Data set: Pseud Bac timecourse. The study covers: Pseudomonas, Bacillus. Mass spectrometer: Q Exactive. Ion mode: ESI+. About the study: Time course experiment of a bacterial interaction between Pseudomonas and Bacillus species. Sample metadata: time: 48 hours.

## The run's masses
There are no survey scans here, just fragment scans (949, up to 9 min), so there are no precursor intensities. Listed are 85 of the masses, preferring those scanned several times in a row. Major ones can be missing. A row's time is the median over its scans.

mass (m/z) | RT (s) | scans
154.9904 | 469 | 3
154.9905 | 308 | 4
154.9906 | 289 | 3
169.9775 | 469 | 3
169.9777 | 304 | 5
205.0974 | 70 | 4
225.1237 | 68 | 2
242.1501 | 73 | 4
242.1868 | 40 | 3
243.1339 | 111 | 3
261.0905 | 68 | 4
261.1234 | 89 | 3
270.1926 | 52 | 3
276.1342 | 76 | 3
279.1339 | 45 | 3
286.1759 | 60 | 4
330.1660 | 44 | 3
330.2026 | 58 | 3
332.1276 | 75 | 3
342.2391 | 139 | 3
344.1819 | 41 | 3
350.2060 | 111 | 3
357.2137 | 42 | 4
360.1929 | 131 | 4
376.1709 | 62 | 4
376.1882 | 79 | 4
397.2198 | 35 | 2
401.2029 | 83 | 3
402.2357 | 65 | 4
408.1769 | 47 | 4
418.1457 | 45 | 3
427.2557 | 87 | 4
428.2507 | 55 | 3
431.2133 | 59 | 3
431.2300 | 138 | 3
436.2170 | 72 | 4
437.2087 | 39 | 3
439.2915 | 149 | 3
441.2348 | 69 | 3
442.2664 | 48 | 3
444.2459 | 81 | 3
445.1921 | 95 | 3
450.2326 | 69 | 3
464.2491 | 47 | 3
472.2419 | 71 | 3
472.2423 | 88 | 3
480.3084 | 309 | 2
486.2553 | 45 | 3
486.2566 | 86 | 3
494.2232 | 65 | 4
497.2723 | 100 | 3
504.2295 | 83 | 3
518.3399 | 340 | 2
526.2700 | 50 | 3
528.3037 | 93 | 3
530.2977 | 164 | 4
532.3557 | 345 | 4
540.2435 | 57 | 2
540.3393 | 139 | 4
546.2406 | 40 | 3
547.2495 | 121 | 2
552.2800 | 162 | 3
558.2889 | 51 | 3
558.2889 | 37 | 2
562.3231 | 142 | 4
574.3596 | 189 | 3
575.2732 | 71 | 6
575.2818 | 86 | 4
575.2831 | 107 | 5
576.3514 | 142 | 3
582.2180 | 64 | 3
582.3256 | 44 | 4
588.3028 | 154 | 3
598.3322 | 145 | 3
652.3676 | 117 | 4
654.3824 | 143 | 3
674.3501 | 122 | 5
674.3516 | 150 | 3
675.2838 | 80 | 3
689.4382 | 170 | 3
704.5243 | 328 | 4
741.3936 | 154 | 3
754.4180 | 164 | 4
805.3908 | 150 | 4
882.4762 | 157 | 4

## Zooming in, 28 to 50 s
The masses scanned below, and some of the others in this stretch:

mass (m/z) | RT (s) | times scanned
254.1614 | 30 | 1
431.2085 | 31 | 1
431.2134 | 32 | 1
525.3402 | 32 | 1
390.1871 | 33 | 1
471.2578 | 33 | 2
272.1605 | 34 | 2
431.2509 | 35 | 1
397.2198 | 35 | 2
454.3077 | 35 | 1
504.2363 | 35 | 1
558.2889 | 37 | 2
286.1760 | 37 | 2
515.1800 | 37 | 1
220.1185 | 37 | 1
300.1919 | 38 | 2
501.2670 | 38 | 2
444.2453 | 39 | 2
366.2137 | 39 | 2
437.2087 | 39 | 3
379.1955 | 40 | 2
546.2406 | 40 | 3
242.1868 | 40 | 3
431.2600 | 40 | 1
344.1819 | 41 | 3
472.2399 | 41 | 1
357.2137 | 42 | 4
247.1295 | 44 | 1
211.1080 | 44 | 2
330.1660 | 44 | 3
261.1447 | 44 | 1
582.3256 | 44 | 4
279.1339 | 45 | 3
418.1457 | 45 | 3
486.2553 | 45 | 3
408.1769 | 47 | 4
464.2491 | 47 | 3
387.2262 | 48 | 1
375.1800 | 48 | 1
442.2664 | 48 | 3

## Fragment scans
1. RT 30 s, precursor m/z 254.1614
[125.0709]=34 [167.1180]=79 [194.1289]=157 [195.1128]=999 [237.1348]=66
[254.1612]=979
[M+H]+ of C11H19N5O2; a weak lead is Verpacamide A, NC(N)=NCCCC1NC(=O)C2CCCN2C1=O or something close to it. Estimated probability 0.60. Class: Carboxylic acids and derivatives.
Peak assignments:
167.1180 = C9H15N2O+ loss of C2H5N3O
194.1289 = C10H16N3O+ loss of CH4N2O
195.1128 = C10H15N2O2+ loss of CH5N3
237.1348 = C11H17N4O2+ loss of NH3
254.1612 = C11H20N5O2+ precursor

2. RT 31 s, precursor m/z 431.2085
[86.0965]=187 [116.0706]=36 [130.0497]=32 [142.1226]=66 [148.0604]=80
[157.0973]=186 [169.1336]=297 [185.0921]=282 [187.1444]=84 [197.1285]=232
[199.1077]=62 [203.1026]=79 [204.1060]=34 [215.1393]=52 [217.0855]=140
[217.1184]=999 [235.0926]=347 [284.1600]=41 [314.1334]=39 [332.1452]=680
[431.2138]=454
Fragments with one fitting formula: 157.0973 C7H13N2O2+, 86.0965 C5H12N+. Commonly read as 86.0965 (leucine or isoleucine immonium), though other structures fit.

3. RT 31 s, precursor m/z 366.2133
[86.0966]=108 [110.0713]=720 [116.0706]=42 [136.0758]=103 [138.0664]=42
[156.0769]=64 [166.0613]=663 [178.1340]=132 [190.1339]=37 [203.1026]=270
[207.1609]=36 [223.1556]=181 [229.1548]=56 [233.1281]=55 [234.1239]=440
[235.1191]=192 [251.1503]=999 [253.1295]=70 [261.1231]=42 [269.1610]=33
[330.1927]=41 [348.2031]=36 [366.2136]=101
[M+H]+ of C17H27N5O4; a weak lead is CC(C)CC(N)C(=O)NC(Cc1cnc[nH]1)C(=O)N1CCCC1C(=O)O or something close to it. Estimated probability 0.52.
Peak assignments:
86.0966 = C5H12N+
110.0713 = C5H8N3+
116.0706 = C5H10NO2+
136.0758 = C8H10NO+
138.0664 = C6H8N3O+
156.0769 = C6H10N3O2+
166.0613 = C7H8N3O2+
178.1340 = C10H16N3+ loss of C7H12N2O4
203.1026 = C8H15N2O4+ loss of C9H13N3
223.1556 = C11H19N4O+ loss of C6H9NO3
229.1548 = C11H21N2O3+ loss of C6H7N3O
233.1281 = C13H17N2O2+ loss of C4H11N3O2
234.1239 = C12H16N3O2+ loss of C5H12N2O2
235.1191 = C11H15N4O2+ loss of C6H13NO2
251.1503 = C12H19N4O2+ loss of C5H9NO2
253.1295 = C11H17N4O3+ loss of C6H11NO
261.1231 = C14H17N2O3+ loss of C3H11N3O
330.1927 = C17H24N5O2+ loss of 2 H2O
366.2136 = C17H28N5O4+ precursor
Structure candidates for C17H27N5O4 [M+H]+, most likely first:
CC(C)CC(N)C(=O)NC(Cc1cnc[nH]1)C(=O)N1CCCC1C(=O)O (39%)
CCC(C)C(N)C(=O)NC(Cc1cnc[nH]1)C(=O)N1CCCC1C(=O)O (17%)
something else (44%)

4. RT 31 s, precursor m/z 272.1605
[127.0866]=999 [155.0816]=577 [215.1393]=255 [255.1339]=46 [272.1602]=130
Likely Gly-Pro-Val, CC(C)C(NC(=O)C1CCCN1C(=O)CN)C(=O)O or a close isomer (C12H21N3O4, [M+H]+). Estimated probability 0.74. Class: Polypeptides.
Peak assignments:
127.0866 = C6H11N2O+ loss of C6H11NO3
155.0816 = C7H11N2O2+ loss of C5H11NO2
215.1393 = C10H19N2O3+ loss of C2H3NO
255.1339 = C12H19N2O4+ loss of NH3
272.1602 = C12H22N3O4+ precursor

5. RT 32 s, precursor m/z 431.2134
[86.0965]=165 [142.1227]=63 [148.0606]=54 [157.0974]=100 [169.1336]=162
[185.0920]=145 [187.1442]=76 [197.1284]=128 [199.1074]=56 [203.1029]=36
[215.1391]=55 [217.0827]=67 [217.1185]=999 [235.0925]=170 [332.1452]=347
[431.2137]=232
Ion C18H31N4O8+, likely [M+H]+ of C18H30N4O8; structure open. A better scan would help confirm this. Estimated probability 0.90.
Peak assignments:
86.0965 = C5H12N+
142.1227 = C8H16NO+
148.0606 = C5H10NO4+
157.0974 = C7H13N2O2+
169.1336 = C9H17N2O+
185.0920 = C8H13N2O3+
187.1442 = C9H19N2O2+
197.1284 = C10H17N2O2+
199.1074 = C9H15N2O3+
215.1391 = C10H19N2O3+
217.0827 = C8H13N2O5+
217.1185 = C9H17N2O4+
235.0925 = C8H15N2O6+ loss of C10H16N2O2
332.1452 = C13H22N3O7+ loss of C5H9NO
431.2137 = C18H31N4O8+ precursor
Structure candidates for C18H30N4O8 [M+H]+, most likely first:
CC(C)C(N)C(=O)N1CCCC1C(=O)NC(CO)C(=O)NC(CCC(=O)O)C(=O)O (in silico) (18%)
something else (82%)

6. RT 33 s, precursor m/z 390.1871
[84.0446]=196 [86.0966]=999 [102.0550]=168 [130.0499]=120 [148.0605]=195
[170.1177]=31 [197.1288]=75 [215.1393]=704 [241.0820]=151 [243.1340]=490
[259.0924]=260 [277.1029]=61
[M+H]+ of C16H27N3O8; a weak lead is Leu-Glu-Glu, CC(C)CC(N)C(=O)NC(CCC(=O)O)C(=O)NC(CCC(=O)O)C(=O)O or something close to it. Estimated probability 0.52. Class: Polypeptides.
Peak assignments:
84.0446 = C4H6NO+
86.0966 = C5H12N+
102.0550 = C4H8NO2+
130.0499 = C5H8NO3+
148.0605 = C5H10NO4+
197.1288 = C10H17N2O2+ loss of C6H11NO6
215.1393 = C10H19N2O3+ loss of C6H9NO5
241.0820 = C10H13N2O5+ loss of C6H15NO3
243.1340 = C11H19N2O4+ loss of C5H9NO4
259.0924 = C10H15N2O6+ loss of C6H13NO2
277.1029 = C10H17N2O7+ loss of C6H11NO
Structure candidates for C16H27N3O8 [M+H]+, most likely first:
Leu-Glu-Glu, CC(C)CC(N)C(=O)NC(CCC(=O)O)C(=O)NC(CCC(=O)O)C(=O)O (40%)
Ile-Glu-Glu, CCC(C)C(N)C(=O)NC(CCC(=O)O)C(=O)NC(CCC(=O)O)C(=O)O (6%)
something else (54%)

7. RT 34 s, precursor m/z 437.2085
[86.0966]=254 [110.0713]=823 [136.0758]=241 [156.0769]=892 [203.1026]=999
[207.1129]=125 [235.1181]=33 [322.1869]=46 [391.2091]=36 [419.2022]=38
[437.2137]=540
Fragments with one fitting formula: 136.0758 C8H10NO+, 110.0713 C5H8N3+, 86.0966 C5H12N+. Commonly read as 136.0758 (tyrosine immonium), 110.0713 (histidine immonium), 86.0966 (leucine or isoleucine immonium), though other structures fit.

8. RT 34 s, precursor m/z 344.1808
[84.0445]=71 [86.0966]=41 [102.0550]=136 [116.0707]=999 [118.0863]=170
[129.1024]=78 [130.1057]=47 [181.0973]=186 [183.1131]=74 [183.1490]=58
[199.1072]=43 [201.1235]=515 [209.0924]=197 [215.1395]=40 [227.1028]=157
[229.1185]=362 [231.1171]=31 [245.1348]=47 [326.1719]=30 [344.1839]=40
Likely Glu-Val-Pro, CC(C)C(NC(=O)C(N)CCC(=O)O)C(=O)N1CCCC1C(=O)O or a close isomer (C15H25N3O6, [M+H]+). Estimated probability 0.72. Class: Carboxylic acids and derivatives.
Peak assignments:
84.0445 = C4H6NO+
86.0966 = C5H12N+
102.0550 = C4H8NO2+
116.0707 = C5H10NO2+
118.0863 = C5H12NO2+
129.1024 = C6H13N2O+
181.0973 = C9H13N2O2+ loss of C6H13NO4
183.1131 = C9H15N2O2+ loss of C6H11NO4
183.1490 = C10H19N2O+ loss of C5H7NO5
199.1072 = C9H15N2O3+ loss of C6H11NO3
201.1235 = C9H17N2O3+ loss of C6H9NO3
209.0924 = C10H13N2O3+ loss of C5H13NO3
227.1028 = C10H15N2O4+ loss of C5H11NO2
229.1185 = C10H17N2O4+ loss of C5H9NO2
344.1839 = C15H26N3O6+ precursor

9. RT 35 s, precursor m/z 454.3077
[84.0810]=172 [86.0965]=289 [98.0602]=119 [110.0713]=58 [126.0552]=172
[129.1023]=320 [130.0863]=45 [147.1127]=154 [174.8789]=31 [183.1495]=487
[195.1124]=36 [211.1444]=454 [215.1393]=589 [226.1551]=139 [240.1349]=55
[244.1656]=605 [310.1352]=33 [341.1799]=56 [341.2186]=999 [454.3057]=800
Fragments with one fitting formula: 147.1127 C6H15N2O2+, 129.1023 C6H13N2O+, 126.0552 C6H8NO2+, 110.0713 C5H8N3+, 98.0602 C5H8NO+, 86.0965 C5H12N+, 84.0810 C5H10N+. Commonly read as 86.0965 (leucine or isoleucine immonium), 84.0810 (lysine or pipecolate immonium), though other structures fit.

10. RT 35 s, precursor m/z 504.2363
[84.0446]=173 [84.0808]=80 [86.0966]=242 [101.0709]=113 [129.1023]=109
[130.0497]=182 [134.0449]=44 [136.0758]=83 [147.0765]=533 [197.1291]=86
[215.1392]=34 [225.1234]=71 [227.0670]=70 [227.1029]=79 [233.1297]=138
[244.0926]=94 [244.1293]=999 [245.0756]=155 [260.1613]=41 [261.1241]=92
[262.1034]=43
Fragments with one fitting formula: 147.0765 C5H11N2O3+, 136.0758 C8H10NO+, 130.0497 C5H8NO3+, 129.1023 C6H13N2O+, 101.0709 C4H9N2O+, 86.0966 C5H12N+, 84.0808 C5H10N+, 84.0446 C4H6NO+. Commonly read as 86.0966 (leucine or isoleucine immonium), 84.0446 (glutamate or glutamine fragment), though other structures fit.

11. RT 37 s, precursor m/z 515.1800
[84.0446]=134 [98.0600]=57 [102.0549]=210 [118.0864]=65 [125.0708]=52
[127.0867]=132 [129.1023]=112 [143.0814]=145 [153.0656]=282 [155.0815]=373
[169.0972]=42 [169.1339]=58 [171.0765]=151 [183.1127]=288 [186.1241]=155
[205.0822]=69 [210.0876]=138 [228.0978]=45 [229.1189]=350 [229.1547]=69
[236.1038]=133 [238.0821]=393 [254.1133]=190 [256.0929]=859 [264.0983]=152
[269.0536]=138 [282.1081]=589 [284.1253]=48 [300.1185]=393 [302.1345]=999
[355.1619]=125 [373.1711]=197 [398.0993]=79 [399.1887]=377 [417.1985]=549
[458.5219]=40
Fragments with one fitting formula: 171.0765 C7H11N2O3+, 169.1339 C9H17N2O+, 143.0814 C6H11N2O2+, 129.1023 C6H13N2O+, 127.0867 C6H11N2O+, 118.0864 C5H12NO2+, 102.0549 C4H8NO2+, 84.0446 C4H6NO+.

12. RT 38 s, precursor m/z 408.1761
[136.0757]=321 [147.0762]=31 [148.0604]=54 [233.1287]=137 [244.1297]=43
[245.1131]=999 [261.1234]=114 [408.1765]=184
Likely Tyr-Pro-Glu, NC(Cc1ccc(O)cc1)C(=O)N1CCCC1C(=O)NC(CCC(=O)O)C(=O)O or a close isomer (C19H25N3O7, [M+H]+). Estimated probability 0.77. Class: Polypeptides.
Peak assignments:
136.0757 = C8H10NO+
148.0604 = C5H10NO4+
233.1287 = C13H17N2O2+ loss of C6H9NO5
244.1297 = C10H18N3O4+ loss of C9H8O3
245.1131 = C10H17N2O5+ loss of C9H9NO2
261.1234 = C14H17N2O3+ loss of C5H9NO4
408.1765 = C19H26N3O7+ precursor

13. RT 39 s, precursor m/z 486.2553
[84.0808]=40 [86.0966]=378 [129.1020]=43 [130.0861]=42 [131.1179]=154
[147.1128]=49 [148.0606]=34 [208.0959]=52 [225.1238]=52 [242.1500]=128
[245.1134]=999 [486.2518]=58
Best ion formula, uncertain: C21H36N5O8+. Estimated probability 0.82.
Peak assignments:
84.0808 = C5H10N+
86.0966 = C5H12N+
129.1020 = C6H13N2O+
130.0861 = C6H12NO2+
131.1179 = C6H15N2O+
147.1128 = C6H15N2O2+
225.1238 = C11H17N2O3+
242.1500 = C11H20N3O3+
245.1134 = C10H17N2O5+
486.2518 = C21H36N5O8+ precursor

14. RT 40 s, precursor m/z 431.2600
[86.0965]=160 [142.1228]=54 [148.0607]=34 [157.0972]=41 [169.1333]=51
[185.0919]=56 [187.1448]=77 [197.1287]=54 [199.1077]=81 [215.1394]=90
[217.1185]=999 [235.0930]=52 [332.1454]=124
Fragments with one fitting formula: 142.1228 C8H16NO+, 86.0965 C5H12N+. Commonly read as 86.0965 (leucine or isoleucine immonium), though other structures fit. Ranked ion formulas (unconfirmed): C17H39N2O10+, score 0.09.

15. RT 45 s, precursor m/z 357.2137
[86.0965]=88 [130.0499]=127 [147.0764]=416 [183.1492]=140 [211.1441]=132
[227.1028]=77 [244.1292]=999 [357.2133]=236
[M+H]+ of C16H28N4O5; a weak lead is Ile-Pro-Gln, CCC(C)C(N)C(=O)N1CCCC1C(=O)NC(CCC(N)=O)C(=O)O or something close to it. Estimated probability 0.51.
Peak assignments:
86.0965 = C5H12N+
130.0499 = C5H8NO3+
147.0764 = C5H11N2O3+
183.1492 = C10H19N2O+ loss of C6H10N2O4
211.1441 = C11H19N2O2+ loss of C5H10N2O3
227.1028 = C10H15N2O4+ loss of C6H14N2O
244.1292 = C10H18N3O4+ loss of C6H11NO
357.2133 = C16H29N4O5+ precursor
Structure candidates for C16H28N4O5 [M+H]+, most likely first:
Ile-Pro-Gln, CCC(C)C(N)C(=O)N1CCCC1C(=O)NC(CCC(N)=O)C(=O)O (12%)
Leu-Pro-Gln, CC(C)CC(N)C(=O)N1CCCC1C(=O)NC(CCC(N)=O)C(=O)O (12%)
something else (76%)

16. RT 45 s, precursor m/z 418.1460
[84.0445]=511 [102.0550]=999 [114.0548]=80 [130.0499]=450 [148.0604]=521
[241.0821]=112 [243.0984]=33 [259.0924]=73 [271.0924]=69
Ion C16H24N3O10+, likely [M+H]+ of C16H23N3O10; structure open. Estimated probability 0.80.
Peak assignments:
84.0445 = C4H6NO+
102.0550 = C4H8NO2+
114.0548 = C5H8NO2+
130.0499 = C5H8NO3+
148.0604 = C5H10NO4+
241.0821 = C10H13N2O5+ loss of C6H11NO5
259.0924 = C10H15N2O6+ loss of C6H9NO4
271.0924 = C11H15N2O6+ loss of C5H9NO4

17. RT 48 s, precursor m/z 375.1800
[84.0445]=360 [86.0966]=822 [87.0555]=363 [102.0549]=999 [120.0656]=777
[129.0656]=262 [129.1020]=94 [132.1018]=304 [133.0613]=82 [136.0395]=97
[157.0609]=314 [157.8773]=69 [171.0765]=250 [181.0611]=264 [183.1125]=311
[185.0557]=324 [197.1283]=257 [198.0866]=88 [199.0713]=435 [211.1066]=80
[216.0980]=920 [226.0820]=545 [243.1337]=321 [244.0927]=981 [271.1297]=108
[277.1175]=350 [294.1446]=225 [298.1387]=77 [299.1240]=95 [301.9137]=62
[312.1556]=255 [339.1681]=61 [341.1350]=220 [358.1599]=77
Fragments with one fitting formula: 171.0765 C7H11N2O3+, 157.0609 C6H9N2O3+, 129.0656 C5H9N2O2+, 120.0656 C4H10NO3+, 102.0549 C4H8NO2+, 87.0555 C3H7N2O+, 86.0966 C5H12N+, 84.0445 C4H6NO+. Commonly read as 86.0966 (leucine or isoleucine immonium), 84.0445 (glutamate or glutamine fragment), though other structures fit.

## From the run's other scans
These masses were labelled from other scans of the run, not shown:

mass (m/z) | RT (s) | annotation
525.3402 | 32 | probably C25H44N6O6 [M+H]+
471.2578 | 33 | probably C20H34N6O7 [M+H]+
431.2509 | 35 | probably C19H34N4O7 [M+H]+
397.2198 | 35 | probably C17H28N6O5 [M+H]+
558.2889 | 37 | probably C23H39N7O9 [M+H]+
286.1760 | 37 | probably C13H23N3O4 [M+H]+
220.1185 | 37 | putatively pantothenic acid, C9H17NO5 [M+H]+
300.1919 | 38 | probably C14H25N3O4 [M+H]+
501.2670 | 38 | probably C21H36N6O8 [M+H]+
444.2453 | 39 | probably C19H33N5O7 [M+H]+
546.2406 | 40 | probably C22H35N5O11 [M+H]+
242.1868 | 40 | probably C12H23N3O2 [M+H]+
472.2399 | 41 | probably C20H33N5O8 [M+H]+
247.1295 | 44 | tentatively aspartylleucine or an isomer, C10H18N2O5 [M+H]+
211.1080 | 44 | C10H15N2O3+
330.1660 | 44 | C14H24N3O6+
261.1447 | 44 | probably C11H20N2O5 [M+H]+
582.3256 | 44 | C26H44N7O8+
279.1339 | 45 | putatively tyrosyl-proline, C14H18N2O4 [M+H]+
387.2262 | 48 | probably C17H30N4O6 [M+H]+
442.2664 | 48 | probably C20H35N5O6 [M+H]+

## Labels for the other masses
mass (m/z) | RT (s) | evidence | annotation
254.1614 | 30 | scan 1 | tentatively Verpacamide A or an isomer, C11H19N5O2 [M+H]+
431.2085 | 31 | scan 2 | unassigned
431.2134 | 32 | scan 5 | probably C18H30N4O8 [M+H]+
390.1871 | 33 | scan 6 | tentatively Leu-Glu-Glu or an isomer, C16H27N3O8 [M+H]+
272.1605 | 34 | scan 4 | likely Gly-Pro-Val or an isomer, C12H21N3O4 [M+H]+
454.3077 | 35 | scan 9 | unassigned
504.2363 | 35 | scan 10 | unassigned
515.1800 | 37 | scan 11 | unassigned
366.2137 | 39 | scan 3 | tentatively CC(C)CC(N)C(=O)NC(Cc1cnc[nH]1)C(=O)N1CCCC1C(=O)O or an isomer, C17H27N5O4 [M+H]+
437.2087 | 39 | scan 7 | unassigned
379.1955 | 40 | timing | probably [M+Na]+ of the molecule that gives 357.2137 (tentatively Ile-Pro-Gln or an isomer)
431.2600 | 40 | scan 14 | unassigned
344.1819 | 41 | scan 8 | likely Glu-Val-Pro or an isomer, C15H25N3O6 [M+H]+
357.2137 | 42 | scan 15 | tentatively Ile-Pro-Gln or an isomer, C16H28N4O5 [M+H]+
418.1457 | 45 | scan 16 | probably C16H23N3O10 [M+H]+
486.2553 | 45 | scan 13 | tentatively C21H36N5O8+
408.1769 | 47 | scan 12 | likely Tyr-Pro-Glu or an isomer, C19H25N3O7 [M+H]+
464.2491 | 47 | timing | probably [M+Na]+ of the molecule that gives 442.2664 (C20H35N5O6)
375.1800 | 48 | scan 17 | unassigned

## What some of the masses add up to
- At 42 s, 2 masses probably come from one molecule, tentatively Ile-Pro-Gln or an isomer (C16H28N4O5): 357.2137 [M+H]+ and 379.1955 [M+Na]+.
- At 48 s, 2 masses probably come from one molecule, C20H35N5O6: 442.2664 [M+H]+ and 464.2491 [M+Na]+.